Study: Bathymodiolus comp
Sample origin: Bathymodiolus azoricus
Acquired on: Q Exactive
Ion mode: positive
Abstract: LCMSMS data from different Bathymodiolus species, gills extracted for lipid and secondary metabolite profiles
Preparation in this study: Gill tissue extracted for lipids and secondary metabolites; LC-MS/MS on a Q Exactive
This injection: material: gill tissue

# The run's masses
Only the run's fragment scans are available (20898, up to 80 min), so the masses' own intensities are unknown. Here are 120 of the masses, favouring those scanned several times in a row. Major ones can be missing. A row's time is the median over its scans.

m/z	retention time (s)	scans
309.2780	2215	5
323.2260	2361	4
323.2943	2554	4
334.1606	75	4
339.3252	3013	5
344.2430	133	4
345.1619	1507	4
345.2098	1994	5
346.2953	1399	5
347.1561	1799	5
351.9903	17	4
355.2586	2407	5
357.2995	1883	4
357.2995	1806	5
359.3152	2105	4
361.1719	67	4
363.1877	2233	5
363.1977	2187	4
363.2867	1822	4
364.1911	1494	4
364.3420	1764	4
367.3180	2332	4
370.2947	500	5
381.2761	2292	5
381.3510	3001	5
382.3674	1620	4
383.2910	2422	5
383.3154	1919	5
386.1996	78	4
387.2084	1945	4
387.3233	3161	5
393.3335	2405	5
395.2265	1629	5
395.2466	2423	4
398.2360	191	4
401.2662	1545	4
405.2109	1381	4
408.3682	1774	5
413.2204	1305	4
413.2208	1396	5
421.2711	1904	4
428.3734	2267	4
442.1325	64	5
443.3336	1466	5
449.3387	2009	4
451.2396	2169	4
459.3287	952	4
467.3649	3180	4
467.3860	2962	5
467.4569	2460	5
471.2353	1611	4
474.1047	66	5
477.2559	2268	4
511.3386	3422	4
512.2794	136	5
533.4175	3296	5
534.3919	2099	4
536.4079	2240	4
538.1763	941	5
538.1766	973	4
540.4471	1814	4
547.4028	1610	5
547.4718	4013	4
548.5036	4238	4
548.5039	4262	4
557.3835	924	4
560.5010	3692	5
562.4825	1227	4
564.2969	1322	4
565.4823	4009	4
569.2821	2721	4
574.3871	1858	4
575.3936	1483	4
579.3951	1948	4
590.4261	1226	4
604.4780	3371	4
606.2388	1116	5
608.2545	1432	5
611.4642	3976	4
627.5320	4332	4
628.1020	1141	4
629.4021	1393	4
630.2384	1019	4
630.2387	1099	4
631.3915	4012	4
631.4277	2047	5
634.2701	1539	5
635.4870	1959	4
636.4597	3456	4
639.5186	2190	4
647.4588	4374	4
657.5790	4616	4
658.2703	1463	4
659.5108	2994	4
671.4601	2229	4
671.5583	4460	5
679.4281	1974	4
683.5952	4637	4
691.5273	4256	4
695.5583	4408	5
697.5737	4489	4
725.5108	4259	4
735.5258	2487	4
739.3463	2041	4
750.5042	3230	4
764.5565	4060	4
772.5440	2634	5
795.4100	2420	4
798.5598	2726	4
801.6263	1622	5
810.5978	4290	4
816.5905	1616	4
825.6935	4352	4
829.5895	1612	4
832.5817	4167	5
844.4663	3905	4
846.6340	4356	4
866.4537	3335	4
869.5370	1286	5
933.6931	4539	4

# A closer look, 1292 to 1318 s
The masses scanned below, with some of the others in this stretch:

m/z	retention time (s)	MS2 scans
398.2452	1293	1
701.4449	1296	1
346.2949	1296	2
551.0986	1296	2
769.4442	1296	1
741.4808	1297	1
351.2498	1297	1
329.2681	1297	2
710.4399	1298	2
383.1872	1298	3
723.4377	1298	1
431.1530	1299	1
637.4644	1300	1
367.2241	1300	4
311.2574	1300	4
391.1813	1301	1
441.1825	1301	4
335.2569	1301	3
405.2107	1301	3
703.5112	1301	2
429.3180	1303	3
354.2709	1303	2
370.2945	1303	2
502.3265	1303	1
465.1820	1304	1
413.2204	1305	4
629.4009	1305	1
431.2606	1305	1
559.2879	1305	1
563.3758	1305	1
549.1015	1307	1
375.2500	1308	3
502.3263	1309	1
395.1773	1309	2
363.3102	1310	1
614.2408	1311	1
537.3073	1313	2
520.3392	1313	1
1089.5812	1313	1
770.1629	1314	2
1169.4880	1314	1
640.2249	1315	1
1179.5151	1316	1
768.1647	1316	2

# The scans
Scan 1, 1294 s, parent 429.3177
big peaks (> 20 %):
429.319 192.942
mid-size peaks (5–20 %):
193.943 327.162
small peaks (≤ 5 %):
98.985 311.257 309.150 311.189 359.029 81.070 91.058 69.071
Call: Ion formula C22H46NaO6+; adduct and structure open. Another ion of the same compound would help confirm this.

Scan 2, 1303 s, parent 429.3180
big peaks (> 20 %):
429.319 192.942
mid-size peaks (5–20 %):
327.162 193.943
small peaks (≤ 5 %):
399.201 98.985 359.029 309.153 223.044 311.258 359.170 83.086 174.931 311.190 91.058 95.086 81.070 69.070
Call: Ion formula C22H46NaO6+; adduct and structure open. Another ion of the same compound would help confirm this.

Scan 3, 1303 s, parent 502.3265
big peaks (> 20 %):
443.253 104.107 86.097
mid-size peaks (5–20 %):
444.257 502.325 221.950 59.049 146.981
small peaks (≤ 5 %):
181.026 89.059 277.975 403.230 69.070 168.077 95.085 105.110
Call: Likely formula C24H50NO6P ([M+Na]+, ion C24H50NNaO6P+). Confidence 0.97. Class: Glycerophospholipids.
Peaks:
59.049 = C3H7O+
86.097 = C5H12N+
104.107 = C5H14NO+
146.981 = C2H5NaO4P+
443.253 = C21H41NaO6P+ loss of C3H9N
502.325 = precursor

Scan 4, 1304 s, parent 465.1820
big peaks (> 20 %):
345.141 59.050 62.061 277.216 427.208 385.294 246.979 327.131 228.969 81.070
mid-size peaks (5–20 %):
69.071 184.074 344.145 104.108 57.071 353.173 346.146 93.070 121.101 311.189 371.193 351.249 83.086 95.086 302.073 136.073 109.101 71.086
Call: By mass alone: 121.101 C9H13+, 109.101 C8H13+, 104.108 C5H14NO+, 95.086 C7H11+, 93.070 C7H9+, 83.086 C6H11+, 81.070 C6H9+, 71.086 C5H11+, 69.071 C5H9+, 62.061 C2H8NO+, 59.050 C3H7O+, 57.071 C4H9+. Formula: undetermined. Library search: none.

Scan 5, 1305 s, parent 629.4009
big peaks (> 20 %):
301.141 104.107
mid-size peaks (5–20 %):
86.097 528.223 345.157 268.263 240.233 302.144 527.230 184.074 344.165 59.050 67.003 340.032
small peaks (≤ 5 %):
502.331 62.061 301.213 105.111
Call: By mass alone: 104.107 C5H14NO+, 86.097 C5H12N+, 59.050 C3H7O+. Candidate ion formulas, none certain: C32H57N2O10+ 0.23. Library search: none.

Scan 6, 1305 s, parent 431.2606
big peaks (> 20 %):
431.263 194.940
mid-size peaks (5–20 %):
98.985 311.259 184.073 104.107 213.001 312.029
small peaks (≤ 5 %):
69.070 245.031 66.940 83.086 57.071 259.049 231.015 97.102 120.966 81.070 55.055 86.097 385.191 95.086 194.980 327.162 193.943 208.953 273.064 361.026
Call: Ion formula C20H40NaO8+; adduct and structure open. Another ion of the same compound would help confirm this.

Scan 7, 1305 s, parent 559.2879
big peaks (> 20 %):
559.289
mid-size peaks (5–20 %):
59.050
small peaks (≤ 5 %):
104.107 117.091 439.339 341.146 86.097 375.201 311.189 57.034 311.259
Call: By mass alone: 117.091 C6H13O2+, 104.107 C5H14NO+, 86.097 C5H12N+, 59.050 C3H7O+, 57.034 C3H5O+. Formula: undetermined. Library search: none.

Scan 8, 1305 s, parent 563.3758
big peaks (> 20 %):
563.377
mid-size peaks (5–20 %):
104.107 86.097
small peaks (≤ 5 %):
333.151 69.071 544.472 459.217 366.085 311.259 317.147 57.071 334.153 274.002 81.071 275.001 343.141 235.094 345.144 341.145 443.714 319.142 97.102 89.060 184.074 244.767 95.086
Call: By mass alone: 104.107 C5H14NO+, 86.097 C5H12N+, 69.071 C5H9+, 57.071 C4H9+. Formula: undetermined. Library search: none.

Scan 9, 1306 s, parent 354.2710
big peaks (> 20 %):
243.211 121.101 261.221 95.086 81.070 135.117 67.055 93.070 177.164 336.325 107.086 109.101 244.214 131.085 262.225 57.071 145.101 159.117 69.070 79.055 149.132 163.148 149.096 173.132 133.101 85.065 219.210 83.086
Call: By mass alone: 149.132 C11H17+, 145.101 C11H13+, 135.117 C10H15+, 133.101 C10H13+, 131.085 C10H11+, 121.101 C9H13+, 109.101 C8H13+, 107.086 C8H11+, 95.086 C7H11+, 93.070 C7H9+, 85.065 C5H9O+, 83.086 C6H11+, 81.070 C6H9+, 79.055 C6H7+, 69.070 C5H9+, 67.055 C5H7+, 57.071 C4H9+. Formula: undetermined. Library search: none.

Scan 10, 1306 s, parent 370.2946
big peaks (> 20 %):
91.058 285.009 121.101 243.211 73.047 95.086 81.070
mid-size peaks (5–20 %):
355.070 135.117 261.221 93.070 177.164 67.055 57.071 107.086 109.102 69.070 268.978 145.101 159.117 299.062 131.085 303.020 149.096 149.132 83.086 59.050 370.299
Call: Likely formula C21H36O4 ([M+NH4]+, ion C21H40NO4+). Confidence 0.94.
Peaks:
57.071 = C4H9+
59.050 = C3H7O+
67.055 = C5H7+
69.070 = C5H9+
81.070 = C6H9+
83.086 = C6H11+
93.070 = C7H9+
95.086 = C7H11+
107.086 = C8H11+
109.102 = C8H13+
121.101 = C9H13+
131.085 = C10H11+
135.117 = C10H15+
145.101 = C11H13+
149.096 = C10H13O+
149.132 = C11H17+
159.117 = C12H15+
177.164 = C13H21+
243.211 = C18H27+
261.221 = C18H29O+
370.299 = precursor

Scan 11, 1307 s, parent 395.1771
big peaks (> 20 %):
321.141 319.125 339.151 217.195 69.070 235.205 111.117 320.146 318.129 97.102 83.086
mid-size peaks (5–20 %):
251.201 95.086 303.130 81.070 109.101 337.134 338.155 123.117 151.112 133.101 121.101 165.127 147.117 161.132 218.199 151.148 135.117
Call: Losses from the precursor: C2H5NO2 to 320.146. By mass alone: 151.148 C11H19+, 147.117 C11H15+, 135.117 C10H15+, 133.101 C10H13+, 123.117 C9H15+, 121.101 C9H13+, 111.117 C8H15+, 109.101 C8H13+, 97.102 C7H13+, 95.086 C7H11+, 83.086 C6H11+, 81.070 C6H9+, 69.070 C5H9+. Formula: undetermined. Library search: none.

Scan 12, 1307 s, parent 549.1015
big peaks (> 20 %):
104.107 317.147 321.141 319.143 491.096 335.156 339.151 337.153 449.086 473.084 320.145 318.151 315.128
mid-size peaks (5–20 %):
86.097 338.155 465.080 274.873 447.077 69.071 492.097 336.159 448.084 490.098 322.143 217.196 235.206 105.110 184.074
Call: By mass alone: 104.107 C5H14NO+, 86.097 C5H12N+, 69.071 C5H9+. Formula: undetermined. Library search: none.

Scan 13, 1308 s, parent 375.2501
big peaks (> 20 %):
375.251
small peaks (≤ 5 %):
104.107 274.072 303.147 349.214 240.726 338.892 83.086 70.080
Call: Ion formula probably C21H36NaO4+. A better scan would help confirm this.

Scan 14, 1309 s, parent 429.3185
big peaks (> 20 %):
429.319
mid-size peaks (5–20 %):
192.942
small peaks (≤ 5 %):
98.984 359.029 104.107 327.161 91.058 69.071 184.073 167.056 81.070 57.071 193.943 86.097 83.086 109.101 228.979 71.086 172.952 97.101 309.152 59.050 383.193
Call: Ion formula probably C22H46NaO6+. Another ion of the same compound would help confirm this.

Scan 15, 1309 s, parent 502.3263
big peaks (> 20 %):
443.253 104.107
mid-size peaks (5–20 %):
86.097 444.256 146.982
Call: Likely formula C24H50NO6P ([M+Na]+, ion C24H50NNaO6P+). Confidence 1.00. Class: Glycerophospholipids.
Peaks:
86.097 = C5H12N+
104.107 = C5H14NO+
146.982 = C2H5NaO4P+
443.253 = C21H41NaO6P+ loss of C3H9N

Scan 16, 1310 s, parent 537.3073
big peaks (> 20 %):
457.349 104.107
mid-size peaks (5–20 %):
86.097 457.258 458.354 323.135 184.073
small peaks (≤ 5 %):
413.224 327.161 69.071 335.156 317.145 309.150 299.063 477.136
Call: By mass alone: 104.107 C5H14NO+, 86.097 C5H12N+. Formula: undetermined. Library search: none.

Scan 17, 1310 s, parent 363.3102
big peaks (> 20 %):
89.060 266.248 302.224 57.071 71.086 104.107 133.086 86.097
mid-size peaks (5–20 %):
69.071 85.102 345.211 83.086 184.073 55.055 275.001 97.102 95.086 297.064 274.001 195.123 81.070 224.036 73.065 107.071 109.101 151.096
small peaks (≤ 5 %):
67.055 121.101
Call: By mass alone: 109.101 C8H13+, 107.071 C4H11O3+, 104.107 C5H14NO+, 97.102 C7H13+, 95.086 C7H11+, 89.060 C4H9O2+, 86.097 C5H12N+, 85.102 C6H13+, 83.086 C6H11+, 81.070 C6H9+, 73.065 C4H9O+, 71.086 C5H11+, 69.071 C5H9+, 57.071 C4H9+, 55.055 C4H7+. Formula: undetermined. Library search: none.

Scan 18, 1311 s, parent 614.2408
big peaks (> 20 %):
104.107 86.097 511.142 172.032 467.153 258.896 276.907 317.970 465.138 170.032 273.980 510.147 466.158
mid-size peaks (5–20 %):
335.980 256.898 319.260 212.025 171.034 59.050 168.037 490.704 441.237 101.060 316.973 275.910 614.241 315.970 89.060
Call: By mass alone: 104.107 C5H14NO+, 101.060 C5H9O2+, 89.060 C4H9O2+, 86.097 C5H12N+, 59.050 C3H7O+. Formula: undetermined. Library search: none.

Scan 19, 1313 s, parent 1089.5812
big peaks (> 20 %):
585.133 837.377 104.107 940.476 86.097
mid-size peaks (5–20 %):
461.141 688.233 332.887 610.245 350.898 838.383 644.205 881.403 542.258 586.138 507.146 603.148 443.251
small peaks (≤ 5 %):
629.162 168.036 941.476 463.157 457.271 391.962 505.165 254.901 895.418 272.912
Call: By mass alone: 104.107 C5H14NO+, 86.097 C5H12N+. Formula: undetermined. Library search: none.

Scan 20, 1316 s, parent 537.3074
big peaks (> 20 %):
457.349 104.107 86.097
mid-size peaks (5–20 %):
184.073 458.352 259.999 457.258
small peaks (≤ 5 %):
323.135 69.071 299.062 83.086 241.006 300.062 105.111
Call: By mass alone: 104.107 C5H14NO+, 86.097 C5H12N+. Formula: undetermined. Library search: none.

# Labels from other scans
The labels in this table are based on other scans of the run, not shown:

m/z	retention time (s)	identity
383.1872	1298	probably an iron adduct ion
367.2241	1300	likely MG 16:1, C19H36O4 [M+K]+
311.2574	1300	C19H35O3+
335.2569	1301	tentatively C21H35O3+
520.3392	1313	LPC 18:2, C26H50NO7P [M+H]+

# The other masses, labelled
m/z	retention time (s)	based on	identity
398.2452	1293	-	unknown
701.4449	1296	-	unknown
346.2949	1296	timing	probably [M+NH4]+ of the molecule that gives 367.2241 (likely MG 16:1)
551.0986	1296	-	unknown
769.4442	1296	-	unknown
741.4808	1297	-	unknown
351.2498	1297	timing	probably [M+Na]+ of the molecule that gives 367.2241 (likely MG 16:1)
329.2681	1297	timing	probably [M+H]+ of the molecule that gives 367.2241 (likely MG 16:1)
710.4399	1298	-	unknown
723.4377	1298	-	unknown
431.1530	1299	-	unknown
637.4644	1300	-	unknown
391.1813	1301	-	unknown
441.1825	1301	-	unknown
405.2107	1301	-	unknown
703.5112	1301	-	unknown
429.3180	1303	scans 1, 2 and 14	probably C22H46NaO6+
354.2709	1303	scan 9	unknown
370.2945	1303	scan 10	probably C21H36O4 [M+NH4]+
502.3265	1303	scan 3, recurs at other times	probably C24H50NO6P [M+Na]+ (perhaps background, or a peak's tail)
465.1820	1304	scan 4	unknown
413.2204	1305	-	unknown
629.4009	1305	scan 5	unknown
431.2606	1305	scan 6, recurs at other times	probably C20H40NaO8+ (perhaps background, or a peak's tail)
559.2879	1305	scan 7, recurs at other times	unknown (perhaps background, or a peak's tail)
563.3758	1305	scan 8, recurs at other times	unknown (perhaps background, or a peak's tail)
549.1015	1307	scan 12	unknown
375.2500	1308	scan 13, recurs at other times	tentatively C21H36NaO4+ (perhaps background, or a peak's tail)
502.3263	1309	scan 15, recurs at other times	probably C24H50NO6P [M+Na]+ (perhaps background, or a peak's tail)
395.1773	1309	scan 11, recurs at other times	unknown (perhaps background, or a peak's tail)
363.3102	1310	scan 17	unknown
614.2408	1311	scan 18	unknown
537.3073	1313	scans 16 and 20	unknown
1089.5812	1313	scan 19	unknown
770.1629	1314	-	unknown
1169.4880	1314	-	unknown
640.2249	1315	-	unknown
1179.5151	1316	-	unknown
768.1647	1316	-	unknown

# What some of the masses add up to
- At 1300 s, 4 masses probably come from one molecule, likely MG 16:1 (C19H36O4): 367.2241 [M+K]+, 329.2681 [M+H]+, 351.2498 [M+Na]+ and 346.2949 [M+NH4]+.